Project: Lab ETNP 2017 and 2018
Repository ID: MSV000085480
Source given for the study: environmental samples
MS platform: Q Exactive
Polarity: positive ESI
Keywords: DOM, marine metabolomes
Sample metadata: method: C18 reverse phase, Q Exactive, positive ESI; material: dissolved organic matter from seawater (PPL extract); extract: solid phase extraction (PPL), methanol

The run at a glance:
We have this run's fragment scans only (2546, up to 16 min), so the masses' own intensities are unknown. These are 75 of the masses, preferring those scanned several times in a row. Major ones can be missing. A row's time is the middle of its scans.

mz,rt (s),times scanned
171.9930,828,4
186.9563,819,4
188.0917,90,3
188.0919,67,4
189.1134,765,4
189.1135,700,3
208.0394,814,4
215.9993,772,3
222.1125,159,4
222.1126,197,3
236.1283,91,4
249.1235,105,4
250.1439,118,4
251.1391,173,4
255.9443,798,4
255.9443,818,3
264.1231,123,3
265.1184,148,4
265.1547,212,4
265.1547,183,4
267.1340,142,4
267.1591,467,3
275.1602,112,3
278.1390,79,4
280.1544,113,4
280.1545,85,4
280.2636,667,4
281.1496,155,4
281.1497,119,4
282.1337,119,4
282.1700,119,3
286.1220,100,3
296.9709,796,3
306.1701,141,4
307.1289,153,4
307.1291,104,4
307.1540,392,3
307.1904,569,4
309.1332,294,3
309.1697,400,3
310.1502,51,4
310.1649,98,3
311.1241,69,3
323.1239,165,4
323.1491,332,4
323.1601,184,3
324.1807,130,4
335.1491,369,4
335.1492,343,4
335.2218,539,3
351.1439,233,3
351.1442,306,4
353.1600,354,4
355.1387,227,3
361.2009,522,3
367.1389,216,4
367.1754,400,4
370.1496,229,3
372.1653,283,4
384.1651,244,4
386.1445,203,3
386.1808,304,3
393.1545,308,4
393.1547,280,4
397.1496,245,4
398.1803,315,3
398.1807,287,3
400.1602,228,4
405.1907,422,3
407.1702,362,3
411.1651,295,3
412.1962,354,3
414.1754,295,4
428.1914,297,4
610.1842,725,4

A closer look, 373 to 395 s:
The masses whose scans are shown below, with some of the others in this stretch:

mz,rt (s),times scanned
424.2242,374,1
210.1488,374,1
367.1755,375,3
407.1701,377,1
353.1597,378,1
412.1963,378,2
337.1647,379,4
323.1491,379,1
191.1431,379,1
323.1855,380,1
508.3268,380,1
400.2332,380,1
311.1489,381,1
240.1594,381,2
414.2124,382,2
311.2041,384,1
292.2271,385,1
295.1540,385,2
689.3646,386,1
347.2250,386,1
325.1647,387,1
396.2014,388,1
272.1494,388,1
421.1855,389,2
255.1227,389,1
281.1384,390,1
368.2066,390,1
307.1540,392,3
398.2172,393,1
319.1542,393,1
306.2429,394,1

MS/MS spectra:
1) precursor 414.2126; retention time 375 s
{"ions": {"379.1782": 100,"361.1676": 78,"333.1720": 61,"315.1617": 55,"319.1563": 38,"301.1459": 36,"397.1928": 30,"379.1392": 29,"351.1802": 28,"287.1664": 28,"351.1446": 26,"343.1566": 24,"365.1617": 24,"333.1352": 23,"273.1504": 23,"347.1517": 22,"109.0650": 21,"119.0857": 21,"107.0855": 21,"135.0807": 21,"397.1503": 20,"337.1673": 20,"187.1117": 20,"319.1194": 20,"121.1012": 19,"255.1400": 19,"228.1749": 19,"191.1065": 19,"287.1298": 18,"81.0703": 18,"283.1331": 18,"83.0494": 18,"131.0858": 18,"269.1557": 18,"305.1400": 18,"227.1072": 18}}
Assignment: Composition C20H32NO8+; not identified further. A better scan would help confirm this.

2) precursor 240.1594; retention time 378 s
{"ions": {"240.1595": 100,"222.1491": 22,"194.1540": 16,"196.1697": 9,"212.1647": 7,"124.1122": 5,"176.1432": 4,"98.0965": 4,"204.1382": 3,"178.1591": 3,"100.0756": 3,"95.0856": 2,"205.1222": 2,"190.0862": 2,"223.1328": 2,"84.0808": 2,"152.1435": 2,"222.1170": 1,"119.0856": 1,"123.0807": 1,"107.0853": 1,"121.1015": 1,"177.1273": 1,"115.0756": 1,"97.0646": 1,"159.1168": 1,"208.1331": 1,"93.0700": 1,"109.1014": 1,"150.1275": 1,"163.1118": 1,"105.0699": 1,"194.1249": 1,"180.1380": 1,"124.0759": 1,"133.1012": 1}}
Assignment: Composition C13H22NO3+; not identified further. (p = 1.00).
Fragment ions:
- m/z 240.1595 C13H22NO3+ (precursor)
- m/z 223.1328 C13H19O3+ (loss of NH3)
- m/z 222.1491 C13H20NO2+ (loss of H2O)
- m/z 212.1647 C12H22NO2+ (loss of CO)
- m/z 208.1331 C12H18NO2+ (loss of CH4O)
- m/z 205.1222 C13H17O2+ (loss of H2O + NH3)
- m/z 204.1382 C13H18NO+ (loss of 2 H2O)
- m/z 196.1697 C12H22NO+ (loss of CO2)
- m/z 194.1540 C12H20NO+ (loss of CH2O2)
- m/z 178.1591 C12H20N+ (loss of CH2O3)
- m/z 177.1273 C12H17O+ (loss of CH5NO2)
- m/z 176.1432 C12H18N+ (loss of CH2O2 + H2O)
- m/z 159.1168 C12H15+
- m/z 152.1435 C10H18N+ (loss of C3H4O3)
- m/z 124.1122 C8H14N+ (loss of C5H8O3)
- m/z 123.0807 C8H11O+ (loss of C5H11NO2)
- m/z 119.0856 C9H11+ (loss of C4H11NO3)
- m/z 115.0756 C6H11O2+ (loss of C7H11NO)
- m/z 109.1014 C8H13+ (loss of C5H9NO3)
- m/z 107.0853 C8H11+ (loss of C5H11NO3)
- m/z 100.0756 C5H10NO+ (loss of C8H12O2)
- m/z 98.0965 C6H12N+ (loss of C7H10O3)
- m/z 97.0646 C6H9O+ (loss of C7H13NO2)
- m/z 95.0856 C7H11+ (loss of C6H11NO3)
- m/z 93.0700 C7H9+ (loss of C6H13NO3)
- m/z 84.0808 C5H10N+ (loss of C8H12O3)

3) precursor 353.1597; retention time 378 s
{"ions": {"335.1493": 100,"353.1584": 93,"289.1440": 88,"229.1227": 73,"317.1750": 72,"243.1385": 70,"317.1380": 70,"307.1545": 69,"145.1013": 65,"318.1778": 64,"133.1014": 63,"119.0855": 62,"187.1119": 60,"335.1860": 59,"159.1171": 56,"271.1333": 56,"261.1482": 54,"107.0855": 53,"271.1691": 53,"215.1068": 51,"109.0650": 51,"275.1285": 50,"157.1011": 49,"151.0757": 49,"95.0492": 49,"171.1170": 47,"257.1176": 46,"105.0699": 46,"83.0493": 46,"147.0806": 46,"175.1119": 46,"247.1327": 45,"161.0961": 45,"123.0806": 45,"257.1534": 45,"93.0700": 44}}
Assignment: Ion C18H25O7+, likely [M+H]+ of C18H24O7; structure open. (p = 0.94).
Fragment ions:
- m/z 353.1584 C18H25O7+ (precursor)
- m/z 335.1493 C18H23O6+ (loss of H2O)
- m/z 317.1380 C18H21O5+ (loss of 2 H2O)
- m/z 307.1545 C17H23O5+ (loss of CH2O2)
- m/z 289.1440 C17H21O4+ (loss of CH2O2 + H2O)
- m/z 275.1285 C16H19O4+ (loss of C2H6O3)
- m/z 271.1333 C17H19O3+
- m/z 261.1482 C16H21O3+ (loss of C2H4O4)
- m/z 257.1534 C17H21O2+ (loss of CH4O5)
- m/z 257.1176 C16H17O3+
- m/z 247.1327 C15H19O3+ (loss of C3H6O4)
- m/z 243.1385 C16H19O2+ (loss of C2H6O5)
- m/z 229.1227 C15H17O2+ (loss of C3H8O5)
- m/z 215.1068 C14H15O2+ (loss of C4H10O5)
- m/z 187.1119 C13H15O+ (loss of C5H10O6)
- m/z 175.1119 C12H15O+ (loss of C6H10O6)
- m/z 171.1170 C13H15+ (loss of C5H10O7)
- m/z 161.0961 C11H13O+ (loss of C7H12O6)
- m/z 159.1171 C12H15+ (loss of C6H10O7)
- m/z 157.1011 C12H13+ (loss of C6H12O7)
- m/z 151.0757 C9H11O2+
- m/z 147.0806 C10H11O+
- m/z 123.0806 C8H11O+
- m/z 119.0855 C9H11+
- m/z 109.0650 C7H9O+
- m/z 107.0855 C8H11+
- m/z 105.0699 C8H9+
- m/z 95.0492 C6H7O+
- m/z 93.0700 C7H9+
- m/z 83.0493 C5H7O+

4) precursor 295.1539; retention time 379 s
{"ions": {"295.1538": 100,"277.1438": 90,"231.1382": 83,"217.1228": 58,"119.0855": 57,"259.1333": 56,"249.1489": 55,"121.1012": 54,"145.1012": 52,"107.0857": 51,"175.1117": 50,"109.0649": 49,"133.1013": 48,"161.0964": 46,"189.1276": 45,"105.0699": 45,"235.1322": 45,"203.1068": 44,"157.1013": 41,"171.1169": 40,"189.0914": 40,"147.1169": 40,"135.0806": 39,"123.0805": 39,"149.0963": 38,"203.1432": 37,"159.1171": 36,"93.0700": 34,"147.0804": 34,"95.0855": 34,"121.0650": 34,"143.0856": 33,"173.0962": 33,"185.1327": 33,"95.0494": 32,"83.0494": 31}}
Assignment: Ion C16H23O5+, likely [M+H]+ of C16H22O5; structure open. (p = 0.98).
Fragment ions:
- m/z 295.1538 C16H23O5+ (precursor)
- m/z 277.1438 C16H21O4+ (loss of H2O)
- m/z 259.1333 C16H19O3+ (loss of 2 H2O)
- m/z 249.1489 C15H21O3+ (loss of CH2O2)
- m/z 235.1322 C14H19O3+ (loss of C2H4O2)
- m/z 231.1382 C15H19O2+ (loss of CH2O2 + H2O)
- m/z 217.1228 C14H17O2+ (loss of C2H6O3)
- m/z 203.1432 C14H19O+ (loss of C2H4O4)
- m/z 203.1068 C13H15O2+ (loss of C3H8O3)
- m/z 189.1276 C13H17O+ (loss of C3H6O4)
- m/z 189.0914 C12H13O2+ (loss of C4H10O3)
- m/z 185.1327 C14H17+ (loss of C2H6O5)
- m/z 175.1117 C12H15O+ (loss of C4H8O4)
- m/z 173.0962 C12H13O+ (loss of C4H10O4)
- m/z 171.1169 C13H15+ (loss of C3H8O5)
- m/z 161.0964 C11H13O+ (loss of C5H10O4)
- m/z 159.1171 C12H15+ (loss of C4H8O5)
- m/z 157.1013 C12H13+ (loss of C4H10O5)
- m/z 149.0963 C10H13O+ (loss of C6H10O4)
- m/z 147.1169 C11H15+ (loss of C5H8O5)
- m/z 147.0804 C10H11O+ (loss of C6H12O4)
- m/z 143.0856 C11H11+ (loss of C5H12O5)
- m/z 135.0806 C9H11O+ (loss of C7H12O4)
- m/z 123.0805 C8H11O+ (loss of C8H12O4)
- m/z 121.0650 C8H9O+ (loss of C8H14O4)
- m/z 119.0855 C9H11+ (loss of C7H12O5)
- m/z 109.0649 C7H9O+ (loss of C9H14O4)
- m/z 107.0857 C8H11+ (loss of C8H12O5)
- m/z 105.0699 C8H9+ (loss of C8H14O5)
- m/z 95.0855 C7H11+
- m/z 95.0494 C6H7O+
- m/z 93.0700 C7H9+
- m/z 83.0494 C5H7O+

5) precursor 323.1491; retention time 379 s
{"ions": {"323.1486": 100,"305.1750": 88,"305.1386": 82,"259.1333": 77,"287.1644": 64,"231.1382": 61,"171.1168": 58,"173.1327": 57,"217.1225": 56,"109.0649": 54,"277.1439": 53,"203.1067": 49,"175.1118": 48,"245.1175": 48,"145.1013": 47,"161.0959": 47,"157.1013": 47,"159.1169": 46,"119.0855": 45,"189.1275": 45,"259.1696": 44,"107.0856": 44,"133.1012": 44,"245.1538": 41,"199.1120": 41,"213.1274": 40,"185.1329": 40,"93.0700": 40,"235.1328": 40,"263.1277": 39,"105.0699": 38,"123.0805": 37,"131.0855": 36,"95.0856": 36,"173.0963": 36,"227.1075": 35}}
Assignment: Ion C17H23O6+, likely [M+H]+ of C17H22O6; structure open. (p = 0.89).
Fragment ions:
- m/z 323.1486 C17H23O6+ (precursor)
- m/z 305.1386 C17H21O5+ (loss of H2O)
- m/z 277.1439 C16H21O4+ (loss of CH2O2)
- m/z 263.1277 C15H19O4+ (loss of C2H4O2)
- m/z 259.1333 C16H19O3+ (loss of CH2O2 + H2O)
- m/z 245.1538 C16H21O2+ (loss of CH2O4)
- m/z 245.1175 C15H17O3+ (loss of C2H6O3)
- m/z 235.1328 C14H19O3+ (loss of C3H4O3)
- m/z 231.1382 C15H19O2+ (loss of C2H4O4)
- m/z 227.1075 C15H15O2+
- m/z 217.1225 C14H17O2+ (loss of C3H6O4)
- m/z 213.1274 C15H17O+ (loss of C2H6O5)
- m/z 203.1067 C13H15O2+ (loss of C4H8O4)
- m/z 199.1120 C14H15O+ (loss of C3H8O5)
- m/z 189.1275 C13H17O+ (loss of C4H6O5)
- m/z 185.1329 C14H17+ (loss of C3H6O6)
- m/z 175.1118 C12H15O+ (loss of C5H8O5)
- m/z 173.1327 C13H17+ (loss of C4H6O6)
- m/z 173.0963 C12H13O+ (loss of C5H10O5)
- m/z 171.1168 C13H15+ (loss of C4H8O6)
- m/z 161.0959 C11H13O+ (loss of C6H10O5)
- m/z 159.1169 C12H15+ (loss of C5H8O6)
- m/z 157.1013 C12H13+ (loss of C5H10O6)
- m/z 131.0855 C10H11+ (loss of C7H12O6)
- m/z 123.0805 C8H11O+
- m/z 119.0855 C9H11+
- m/z 109.0649 C7H9O+
- m/z 107.0856 C8H11+
- m/z 105.0699 C8H9+
- m/z 95.0856 C7H11+
- m/z 93.0700 C7H9+

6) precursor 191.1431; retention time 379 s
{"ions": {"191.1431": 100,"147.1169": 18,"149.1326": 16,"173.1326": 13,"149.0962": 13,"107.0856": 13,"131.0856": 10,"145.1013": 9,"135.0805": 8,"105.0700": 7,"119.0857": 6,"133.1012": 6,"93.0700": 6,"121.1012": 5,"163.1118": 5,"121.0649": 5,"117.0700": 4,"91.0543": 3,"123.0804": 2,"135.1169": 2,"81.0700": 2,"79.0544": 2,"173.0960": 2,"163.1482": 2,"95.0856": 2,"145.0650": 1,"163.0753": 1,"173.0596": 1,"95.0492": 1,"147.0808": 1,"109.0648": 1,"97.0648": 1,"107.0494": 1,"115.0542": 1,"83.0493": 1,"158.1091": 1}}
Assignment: Composition C13H19O+; not identified further. (p = 1.00).
Fragment ions:
- m/z 191.1431 C13H19O+ (precursor)
- m/z 173.1326 C13H17+ (loss of H2O)
- m/z 163.1482 C12H19+ (loss of CO)
- m/z 163.1118 C11H15O+ (loss of C2H4)
- m/z 149.1326 C11H17+ (loss of C2H2O)
- m/z 149.0962 C10H13O+ (loss of C3H6)
- m/z 147.1169 C11H15+ (loss of C2H4O)
- m/z 147.0808 C10H11O+ (loss of C3H8)
- m/z 135.1169 C10H15+ (loss of C3H4O)
- m/z 135.0805 C9H11O+ (loss of C4H8)
- m/z 131.0856 C10H11+ (loss of C3H8O)
- m/z 123.0804 C8H11O+ (loss of C5H8)
- m/z 121.0649 C8H9O+ (loss of C5H10)
- m/z 119.0857 C9H11+ (loss of C4H8O)
- m/z 117.0700 C9H9+ (loss of C4H10O)
- m/z 109.0648 C7H9O+ (loss of C6H10)
- m/z 107.0856 C8H11+ (loss of C5H8O)
- m/z 107.0494 C7H7O+ (loss of C6H12)
- m/z 105.0700 C8H9+ (loss of C5H10O)
- m/z 97.0648 C6H9O+ (loss of C7H10)
- m/z 95.0856 C7H11+ (loss of C6H8O)
- m/z 95.0492 C6H7O+ (loss of C7H12)
- m/z 93.0700 C7H9+ (loss of C6H10O)
- m/z 91.0543 C7H7+ (loss of C6H12O)
- m/z 81.0700 C6H9+ (loss of C7H10O)
- m/z 79.0544 C6H7+ (loss of C7H12O)

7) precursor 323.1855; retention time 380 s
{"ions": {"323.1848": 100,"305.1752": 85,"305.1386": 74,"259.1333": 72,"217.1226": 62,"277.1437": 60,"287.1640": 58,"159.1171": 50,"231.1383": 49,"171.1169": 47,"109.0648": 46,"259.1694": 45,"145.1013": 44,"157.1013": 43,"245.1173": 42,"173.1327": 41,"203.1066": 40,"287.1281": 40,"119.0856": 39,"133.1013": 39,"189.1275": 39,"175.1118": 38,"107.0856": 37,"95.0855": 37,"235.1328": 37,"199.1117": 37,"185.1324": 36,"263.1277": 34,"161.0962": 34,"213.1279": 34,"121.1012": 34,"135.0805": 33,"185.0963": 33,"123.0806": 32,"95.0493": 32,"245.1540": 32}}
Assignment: Composition C18H27O5+; not identified further. (p = 0.99).
Fragment ions:
- m/z 323.1848 C18H27O5+ (precursor)
- m/z 305.1752 C18H25O4+ (loss of H2O)
- m/z 287.1640 C18H23O3+ (loss of 2 H2O)
- m/z 277.1437 C16H21O4+ (loss of C2H6O)
- m/z 263.1277 C15H19O4+ (loss of C3H8O)
- m/z 259.1694 C17H23O2+ (loss of CH2O2 + H2O)
- m/z 259.1333 C16H19O3+
- m/z 245.1540 C16H21O2+ (loss of C2H6O3)
- m/z 245.1173 C15H17O3+
- m/z 235.1328 C14H19O3+ (loss of C4H8O2)
- m/z 231.1383 C15H19O2+ (loss of C3H8O3)
- m/z 217.1226 C14H17O2+ (loss of C4H10O3)
- m/z 213.1279 C15H17O+
- m/z 203.1066 C13H15O2+ (loss of C5H12O3)
- m/z 189.1275 C13H17O+ (loss of C5H10O4)
- m/z 185.1324 C14H17+ (loss of C4H10O5)
- m/z 175.1118 C12H15O+ (loss of C6H12O4)
- m/z 173.1327 C13H17+ (loss of C5H10O5)
- m/z 171.1169 C13H15+ (loss of C5H12O5)
- m/z 161.0962 C11H13O+ (loss of C7H14O4)
- m/z 159.1171 C12H15+ (loss of C6H12O5)
- m/z 157.1013 C12H13+ (loss of C6H14O5)
- m/z 135.0805 C9H11O+ (loss of C9H16O4)
- m/z 123.0806 C8H11O+
- m/z 119.0856 C9H11+
- m/z 109.0648 C7H9O+
- m/z 107.0856 C8H11+
- m/z 95.0855 C7H11+
- m/z 95.0493 C6H7O+

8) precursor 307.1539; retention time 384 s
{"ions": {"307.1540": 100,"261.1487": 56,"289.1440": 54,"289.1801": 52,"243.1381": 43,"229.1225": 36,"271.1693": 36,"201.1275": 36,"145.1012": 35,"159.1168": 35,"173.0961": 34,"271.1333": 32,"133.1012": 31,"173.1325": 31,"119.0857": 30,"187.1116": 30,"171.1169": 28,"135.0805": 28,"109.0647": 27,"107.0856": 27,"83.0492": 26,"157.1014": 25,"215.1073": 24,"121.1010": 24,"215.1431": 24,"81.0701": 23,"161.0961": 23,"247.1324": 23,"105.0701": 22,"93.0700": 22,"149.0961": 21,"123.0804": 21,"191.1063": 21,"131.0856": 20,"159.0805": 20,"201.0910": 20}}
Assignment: Composition C17H23O5+; not identified further. (p = 1.00).
Fragment ions:
- m/z 307.1540 C17H23O5+ (precursor)
- m/z 289.1440 C17H21O4+ (loss of H2O)
- m/z 271.1333 C17H19O3+ (loss of 2 H2O)
- m/z 261.1487 C16H21O3+ (loss of CH2O2)
- m/z 247.1324 C15H19O3+ (loss of C2H4O2)
- m/z 243.1381 C16H19O2+ (loss of CH2O2 + H2O)
- m/z 229.1225 C15H17O2+ (loss of C2H6O3)
- m/z 215.1431 C15H19O+ (loss of C2H4O4)
- m/z 215.1073 C14H15O2+ (loss of C3H8O3)
- m/z 201.1275 C14H17O+ (loss of C3H6O4)
- m/z 201.0910 C13H13O2+ (loss of C4H10O3)
- m/z 191.1063 C12H15O2+ (loss of C5H8O3)
- m/z 187.1116 C13H15O+ (loss of C4H8O4)
- m/z 173.1325 C13H17+ (loss of C4H6O5)
- m/z 173.0961 C12H13O+ (loss of C5H10O4)
- m/z 171.1169 C13H15+ (loss of C4H8O5)
- m/z 161.0961 C11H13O+ (loss of C6H10O4)
- m/z 159.1168 C12H15+ (loss of C5H8O5)
- m/z 159.0805 C11H11O+ (loss of C6H12O4)
- m/z 157.1014 C12H13+ (loss of C5H10O5)
- m/z 149.0961 C10H13O+ (loss of C7H10O4)
- m/z 135.0805 C9H11O+ (loss of C8H12O4)
- m/z 131.0856 C10H11+ (loss of C7H12O5)
- m/z 123.0804 C8H11O+ (loss of C9H12O4)
- m/z 119.0857 C9H11+ (loss of C8H12O5)
- m/z 109.0647 C7H9O+ (loss of C10H14O4)
- m/z 107.0856 C8H11+
- m/z 105.0701 C8H9+
- m/z 93.0700 C7H9+
- m/z 83.0492 C5H7O+
- m/z 81.0701 C6H9+

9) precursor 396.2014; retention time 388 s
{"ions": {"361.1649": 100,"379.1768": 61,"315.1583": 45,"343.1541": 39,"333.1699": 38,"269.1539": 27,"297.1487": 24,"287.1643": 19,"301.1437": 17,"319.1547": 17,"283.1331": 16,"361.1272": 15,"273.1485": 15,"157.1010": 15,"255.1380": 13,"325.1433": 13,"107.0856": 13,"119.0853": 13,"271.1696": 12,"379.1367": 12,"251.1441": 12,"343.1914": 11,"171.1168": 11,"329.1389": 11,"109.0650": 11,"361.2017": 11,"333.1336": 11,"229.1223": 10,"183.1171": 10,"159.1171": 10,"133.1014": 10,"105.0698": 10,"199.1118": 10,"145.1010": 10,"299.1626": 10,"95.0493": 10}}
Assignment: Ion C20H30NO7+, likely [M+NH4]+ of C20H26O7; structure open. (p = 0.98).
Fragment ions:
- m/z 379.1768 C20H27O7+ (loss of NH3)
- m/z 361.1649 C20H25O6+ (loss of H2O + NH3)
- m/z 343.1541 C20H23O5+ (loss of 2 H2O + NH3)
- m/z 333.1699 C19H25O5+ (loss of CH5NO2)
- m/z 333.1336 C18H21O6+
- m/z 329.1389 C19H21O5+
- m/z 325.1433 C20H21O4+
- m/z 319.1547 C18H23O5+ (loss of C2H7NO2)
- m/z 315.1583 C19H23O4+
- m/z 301.1437 C18H21O4+
- m/z 297.1487 C19H21O3+
- m/z 287.1643 C18H23O3+ (loss of C2H7NO4)
- m/z 283.1331 C18H19O3+
- m/z 273.1485 C17H21O3+ (loss of C3H9NO4)
- m/z 271.1696 C18H23O2+ (loss of C2H7NO5)
- m/z 269.1539 C18H21O2+
- m/z 255.1380 C17H19O2+
- m/z 251.1441 C18H19O+
- m/z 229.1223 C15H17O2+ (loss of C5H13NO5)
- m/z 199.1118 C14H15O+ (loss of C6H15NO6)
- m/z 183.1171 C14H15+
- m/z 171.1168 C13H15+
- m/z 159.1171 C12H15+
- m/z 157.1010 C12H13+
- m/z 119.0853 C9H11+
- m/z 109.0650 C7H9O+
- m/z 107.0856 C8H11+
- m/z 105.0698 C8H9+
- m/z 95.0493 C6H7O+

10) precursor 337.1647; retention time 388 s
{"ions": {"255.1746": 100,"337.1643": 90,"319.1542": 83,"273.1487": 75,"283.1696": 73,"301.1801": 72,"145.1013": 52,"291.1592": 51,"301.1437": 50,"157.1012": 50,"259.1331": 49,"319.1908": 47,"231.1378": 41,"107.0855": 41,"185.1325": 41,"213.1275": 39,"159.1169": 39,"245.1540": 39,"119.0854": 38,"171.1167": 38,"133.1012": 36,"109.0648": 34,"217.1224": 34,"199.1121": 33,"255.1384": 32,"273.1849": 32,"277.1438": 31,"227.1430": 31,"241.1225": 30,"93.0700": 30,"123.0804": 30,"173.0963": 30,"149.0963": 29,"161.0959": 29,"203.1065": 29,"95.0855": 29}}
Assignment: Composition C18H25O6+; not identified further. (p = 0.98).
Fragment ions:
- m/z 337.1643 C18H25O6+ (precursor)
- m/z 319.1542 C18H23O5+ (loss of H2O)
- m/z 301.1437 C18H21O4+ (loss of 2 H2O)
- m/z 291.1592 C17H23O4+ (loss of CH2O2)
- m/z 277.1438 C16H21O4+ (loss of C2H4O2)
- m/z 273.1487 C17H21O3+ (loss of CH2O2 + H2O)
- m/z 259.1331 C16H19O3+ (loss of C2H6O3)
- m/z 255.1384 C17H19O2+
- m/z 245.1540 C16H21O2+ (loss of C2H4O4)
- m/z 241.1225 C16H17O2+
- m/z 231.1378 C15H19O2+ (loss of C3H6O4)
- m/z 227.1430 C16H19O+ (loss of C2H6O5)
- m/z 217.1224 C14H17O2+ (loss of C4H8O4)
- m/z 213.1275 C15H17O+ (loss of C3H8O5)
- m/z 203.1065 C13H15O2+ (loss of C5H10O4)
- m/z 199.1121 C14H15O+ (loss of C4H10O5)
- m/z 185.1325 C14H17+ (loss of C4H8O6)
- m/z 173.0963 C12H13O+ (loss of C6H12O5)
- m/z 171.1167 C13H15+ (loss of C5H10O6)
- m/z 161.0959 C11H13O+ (loss of C7H12O5)
- m/z 159.1169 C12H15+ (loss of C6H10O6)
- m/z 157.1012 C12H13+ (loss of C6H12O6)
- m/z 149.0963 C10H13O+ (loss of C8H12O5)
- m/z 123.0804 C8H11O+
- m/z 119.0854 C9H11+
- m/z 109.0648 C7H9O+
- m/z 107.0855 C8H11+
- m/z 95.0855 C7H11+
- m/z 93.0700 C7H9+

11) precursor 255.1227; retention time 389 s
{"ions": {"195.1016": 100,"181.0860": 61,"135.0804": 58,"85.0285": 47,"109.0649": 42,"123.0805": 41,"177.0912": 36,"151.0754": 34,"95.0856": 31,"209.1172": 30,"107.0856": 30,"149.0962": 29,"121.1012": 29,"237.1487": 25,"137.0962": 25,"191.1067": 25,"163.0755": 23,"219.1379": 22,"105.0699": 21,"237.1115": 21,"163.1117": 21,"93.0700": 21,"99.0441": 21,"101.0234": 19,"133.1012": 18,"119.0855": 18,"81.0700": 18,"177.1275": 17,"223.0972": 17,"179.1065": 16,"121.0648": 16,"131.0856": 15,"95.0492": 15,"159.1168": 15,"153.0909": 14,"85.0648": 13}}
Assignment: Composition C13H19O5+; not identified further. (p = 1.00).
Fragment ions:
- m/z 237.1115 C13H17O4+ (loss of H2O)
- m/z 223.0972 C12H15O4+ (loss of CH4O)
- m/z 209.1172 C12H17O3+ (loss of CH2O2)
- m/z 195.1016 C11H15O3+ (loss of C2H4O2)
- m/z 191.1067 C12H15O2+ (loss of CH2O2 + H2O)
- m/z 181.0860 C10H13O3+ (loss of C3H6O2)
- m/z 179.1065 C11H15O2+ (loss of C2H4O3)
- m/z 177.1275 C12H17O+ (loss of CH2O4)
- m/z 177.0912 C11H13O2+ (loss of C2H6O3)
- m/z 163.1117 C11H15O+ (loss of C2H4O4)
- m/z 163.0755 C10H11O2+ (loss of C3H8O3)
- m/z 159.1168 C12H15+ (loss of CH4O5)
- m/z 153.0909 C9H13O2+ (loss of C4H6O3)
- m/z 151.0754 C9H11O2+ (loss of C4H8O3)
- m/z 149.0962 C10H13O+ (loss of C3H6O4)
- m/z 137.0962 C9H13O+ (loss of C4H6O4)
- m/z 135.0804 C9H11O+ (loss of C4H8O4)
- m/z 131.0856 C10H11+ (loss of C3H8O5)
- m/z 123.0805 C8H11O+ (loss of C5H8O4)
- m/z 121.0648 C8H9O+ (loss of C5H10O4)
- m/z 119.0855 C9H11+ (loss of C4H8O5)
- m/z 109.0649 C7H9O+ (loss of C6H10O4)
- m/z 107.0856 C8H11+ (loss of C5H8O5)
- m/z 105.0699 C8H9+ (loss of C5H10O5)
- m/z 101.0234 C4H5O3+ (loss of C9H14O2)
- m/z 99.0441 C5H7O2+ (loss of C8H12O3)
- m/z 95.0856 C7H11+ (loss of C6H8O5)
- m/z 95.0492 C6H7O+ (loss of C7H12O4)
- m/z 93.0700 C7H9+ (loss of C6H10O5)
- m/z 85.0648 C5H9O+ (loss of C8H10O4)
- m/z 85.0285 C4H5O2+ (loss of C9H14O3)
- m/z 81.0700 C6H9+ (loss of C7H10O5)

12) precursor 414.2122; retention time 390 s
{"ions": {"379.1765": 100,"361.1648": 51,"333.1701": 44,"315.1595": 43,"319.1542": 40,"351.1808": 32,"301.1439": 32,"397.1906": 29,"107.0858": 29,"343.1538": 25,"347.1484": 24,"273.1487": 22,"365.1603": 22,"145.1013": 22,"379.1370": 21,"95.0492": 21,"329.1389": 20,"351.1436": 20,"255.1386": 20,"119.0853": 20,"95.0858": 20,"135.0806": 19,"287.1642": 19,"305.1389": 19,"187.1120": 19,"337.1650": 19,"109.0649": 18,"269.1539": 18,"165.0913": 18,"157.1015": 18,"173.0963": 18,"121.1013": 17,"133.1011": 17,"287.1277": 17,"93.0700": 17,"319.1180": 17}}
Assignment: Ion C20H32NO8+, likely [M+NH4]+ of C20H28O8; structure open. (p = 0.91).
Fragment ions:
- m/z 379.1765 C20H27O7+ (loss of H2O + NH3)
- m/z 365.1603 C19H25O7+
- m/z 361.1648 C20H25O6+ (loss of 2 H2O + NH3)
- m/z 351.1808 C19H27O6+ (loss of CH5NO2)
- m/z 351.1436 C18H23O7+
- m/z 347.1484 C19H23O6+
- m/z 343.1538 C20H23O5+
- m/z 337.1650 C18H25O6+ (loss of C2H7NO2)
- m/z 333.1701 C19H25O5+
- m/z 329.1389 C19H21O5+
- m/z 319.1542 C18H23O5+
- m/z 319.1180 C17H19O6+
- m/z 315.1595 C19H23O4+
- m/z 305.1389 C17H21O5+
- m/z 301.1439 C18H21O4+
- m/z 287.1642 C18H23O3+
- m/z 287.1277 C17H19O4+
- m/z 273.1487 C17H21O3+
- m/z 269.1539 C18H21O2+
- m/z 255.1386 C17H19O2+
- m/z 187.1120 C13H15O+
- m/z 173.0963 C12H13O+
- m/z 165.0913 C10H13O2+
- m/z 157.1015 C12H13+
- m/z 135.0806 C9H11O+
- m/z 119.0853 C9H11+
- m/z 109.0649 C7H9O+
- m/z 107.0858 C8H11+
- m/z 95.0858 C7H11+
- m/z 95.0492 C6H7O+
- m/z 93.0700 C7H9+

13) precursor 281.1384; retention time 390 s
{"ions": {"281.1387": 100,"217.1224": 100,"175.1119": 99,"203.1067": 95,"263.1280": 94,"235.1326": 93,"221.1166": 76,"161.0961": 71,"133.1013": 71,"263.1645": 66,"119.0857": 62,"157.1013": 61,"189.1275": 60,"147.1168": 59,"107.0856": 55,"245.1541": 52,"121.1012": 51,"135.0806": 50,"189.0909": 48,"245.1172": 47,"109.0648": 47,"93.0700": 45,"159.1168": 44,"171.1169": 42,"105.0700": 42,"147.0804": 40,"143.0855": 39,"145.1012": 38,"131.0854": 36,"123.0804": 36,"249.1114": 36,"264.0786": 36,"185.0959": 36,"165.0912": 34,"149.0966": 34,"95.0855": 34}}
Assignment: Ion C15H21O5+, likely [M+H]+ of C15H20O5; structure open. (p = 0.92).
Fragment ions:
- m/z 281.1387 C15H21O5+ (precursor)
- m/z 263.1280 C15H19O4+ (loss of H2O)
- m/z 249.1114 C14H17O4+ (loss of CH4O)
- m/z 245.1172 C15H17O3+ (loss of 2 H2O)
- m/z 235.1326 C14H19O3+ (loss of CH2O2)
- m/z 221.1166 C13H17O3+ (loss of C2H4O2)
- m/z 217.1224 C14H17O2+ (loss of CH2O2 + H2O)
- m/z 203.1067 C13H15O2+ (loss of C2H6O3)
- m/z 189.1275 C13H17O+ (loss of C2H4O4)
- m/z 189.0909 C12H13O2+ (loss of C3H8O3)
- m/z 185.0959 C13H13O+
- m/z 175.1119 C12H15O+ (loss of C3H6O4)
- m/z 171.1169 C13H15+ (loss of C2H6O5)
- m/z 165.0912 C10H13O2+ (loss of C5H8O3)
- m/z 161.0961 C11H13O+ (loss of C4H8O4)
- m/z 159.1168 C12H15+ (loss of C3H6O5)
- m/z 157.1013 C12H13+ (loss of C3H8O5)
- m/z 149.0966 C10H13O+ (loss of C5H8O4)
- m/z 147.1168 C11H15+ (loss of C4H6O5)
- m/z 147.0804 C10H11O+ (loss of C5H10O4)
- m/z 143.0855 C11H11+ (loss of C4H10O5)
- m/z 135.0806 C9H11O+ (loss of C6H10O4)
- m/z 131.0854 C10H11+ (loss of C5H10O5)
- m/z 123.0804 C8H11O+ (loss of C7H10O4)
- m/z 119.0857 C9H11+ (loss of C6H10O5)
- m/z 109.0648 C7H9O+ (loss of C8H12O4)
- m/z 107.0856 C8H11+ (loss of C7H10O5)
- m/z 105.0700 C8H9+ (loss of C7H12O5)
- m/z 95.0855 C7H11+ (loss of C8H10O5)
- m/z 93.0700 C7H9+ (loss of C8H12O5)

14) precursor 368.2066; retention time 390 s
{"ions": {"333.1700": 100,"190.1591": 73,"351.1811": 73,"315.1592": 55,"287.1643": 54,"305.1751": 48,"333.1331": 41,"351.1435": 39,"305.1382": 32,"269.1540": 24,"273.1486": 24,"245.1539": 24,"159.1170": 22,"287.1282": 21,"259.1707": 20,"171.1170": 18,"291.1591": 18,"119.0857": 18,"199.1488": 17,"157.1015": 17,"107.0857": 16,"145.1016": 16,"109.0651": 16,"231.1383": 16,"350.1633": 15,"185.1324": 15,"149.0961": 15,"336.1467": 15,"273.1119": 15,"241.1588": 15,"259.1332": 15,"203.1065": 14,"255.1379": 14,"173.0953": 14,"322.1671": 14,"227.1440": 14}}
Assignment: Composition C19H30NO6+; not identified further. (p = 1.00).
Fragment ions:
- m/z 351.1811 C19H27O6+ (loss of NH3)
- m/z 333.1700 C19H25O5+ (loss of H2O + NH3)
- m/z 315.1592 C19H23O4+ (loss of 2 H2O + NH3)
- m/z 305.1751 C18H25O4+ (loss of CH5NO2)
- m/z 305.1382 C17H21O5+
- m/z 291.1591 C17H23O4+ (loss of C2H7NO2)
- m/z 287.1643 C18H23O3+
- m/z 287.1282 C17H19O4+
- m/z 273.1486 C17H21O3+
- m/z 273.1119 C16H17O4+
- m/z 269.1540 C18H21O2+
- m/z 259.1332 C16H19O3+
- m/z 255.1379 C17H19O2+
- m/z 245.1539 C16H21O2+ (loss of C3H9NO4)
- m/z 241.1588 C17H21O+
- m/z 231.1383 C15H19O2+ (loss of C4H11NO4)
- m/z 227.1440 C16H19O+
- m/z 203.1065 C13H15O2+ (loss of C6H15NO4)
- m/z 199.1488 C15H19+ (loss of C4H11NO6)
- m/z 190.1591 C13H20N+ (loss of C6H10O6)
- m/z 185.1324 C14H17+ (loss of C5H13NO6)
- m/z 173.0953 C12H13O+ (loss of C7H17NO5)
- m/z 171.1170 C13H15+ (loss of C6H15NO6)
- m/z 159.1170 C12H15+
- m/z 157.1015 C12H13+
- m/z 149.0961 C10H13O+
- m/z 119.0857 C9H11+
- m/z 109.0651 C7H9O+
- m/z 107.0857 C8H11+

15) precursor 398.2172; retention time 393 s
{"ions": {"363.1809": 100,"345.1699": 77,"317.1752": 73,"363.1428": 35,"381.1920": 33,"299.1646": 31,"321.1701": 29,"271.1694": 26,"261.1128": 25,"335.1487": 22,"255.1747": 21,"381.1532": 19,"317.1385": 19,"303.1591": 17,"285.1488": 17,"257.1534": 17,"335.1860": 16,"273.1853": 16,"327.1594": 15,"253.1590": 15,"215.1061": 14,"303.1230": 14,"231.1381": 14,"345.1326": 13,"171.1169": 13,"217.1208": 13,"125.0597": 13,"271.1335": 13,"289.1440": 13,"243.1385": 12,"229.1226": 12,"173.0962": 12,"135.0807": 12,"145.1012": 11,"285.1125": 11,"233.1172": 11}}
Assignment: Ion C20H32NO7+, likely [M+NH4]+ of C20H28O7; structure open. (p = 0.99).
Fragment ions:
- m/z 381.1920 C20H29O7+ (loss of NH3)
- m/z 363.1809 C20H27O6+ (loss of H2O + NH3)
- m/z 345.1699 C20H25O5+ (loss of 2 H2O + NH3)
- m/z 335.1860 C19H27O5+ (loss of CH5NO2)
- m/z 335.1487 C18H23O6+
- m/z 327.1594 C20H23O4+
- m/z 321.1701 C18H25O5+ (loss of C2H7NO2)
- m/z 317.1752 C19H25O4+
- m/z 317.1385 C18H21O5+
- m/z 303.1591 C18H23O4+
- m/z 303.1230 C17H19O5+
- m/z 299.1646 C19H23O3+
- m/z 289.1440 C17H21O4+
- m/z 285.1488 C18H21O3+
- m/z 285.1125 C17H17O4+
- m/z 273.1853 C18H25O2+ (loss of C2H7NO5)
- m/z 271.1694 C18H23O2+
- m/z 271.1335 C17H19O3+
- m/z 257.1534 C17H21O2+
- m/z 255.1747 C18H23O+
- m/z 253.1590 C18H21O+
- m/z 233.1172 C14H17O3+ (loss of C6H15NO4)
- m/z 231.1381 C15H19O2+ (loss of C5H13NO5)
- m/z 215.1061 C14H15O2+
- m/z 173.0962 C12H13O+
- m/z 171.1169 C13H15+
- m/z 135.0807 C9H11O+
- m/z 125.0597 C7H9O2+

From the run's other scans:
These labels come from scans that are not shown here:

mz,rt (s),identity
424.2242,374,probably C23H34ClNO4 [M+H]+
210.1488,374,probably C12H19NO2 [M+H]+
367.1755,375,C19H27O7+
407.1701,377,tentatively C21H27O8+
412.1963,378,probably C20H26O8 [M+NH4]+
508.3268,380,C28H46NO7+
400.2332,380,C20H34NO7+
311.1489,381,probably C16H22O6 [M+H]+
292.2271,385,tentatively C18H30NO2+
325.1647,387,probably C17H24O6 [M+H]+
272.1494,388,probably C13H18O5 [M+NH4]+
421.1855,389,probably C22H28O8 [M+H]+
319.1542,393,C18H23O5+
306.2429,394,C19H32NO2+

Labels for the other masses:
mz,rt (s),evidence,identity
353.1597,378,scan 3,probably C18H24O7 [M+H]+
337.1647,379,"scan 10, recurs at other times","C18H25O6+ (perhaps background, or a peak's tail)"
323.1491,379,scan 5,probably C17H22O6 [M+H]+
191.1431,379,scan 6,C13H19O+
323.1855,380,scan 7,C18H27O5+
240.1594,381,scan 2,C13H22NO3+
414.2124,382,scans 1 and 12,probably C20H28O8 [M+NH4]+
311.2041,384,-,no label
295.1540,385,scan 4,probably C16H22O5 [M+H]+
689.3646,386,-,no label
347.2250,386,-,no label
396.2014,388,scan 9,probably C20H26O7 [M+NH4]+
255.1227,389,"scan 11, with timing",probably [M+H]+ of the molecule that gives 272.1494 (C13H18O5)
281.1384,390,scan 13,probably C15H20O5 [M+H]+
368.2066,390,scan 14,C19H30NO6+
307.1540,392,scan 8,C17H23O5+
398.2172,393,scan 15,probably C20H28O7 [M+NH4]+

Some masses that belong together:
- At 388 s, 2 masses probably come from one molecule, C13H18O5: 272.1494 [M+NH4]+ and 255.1227 [M+H]+.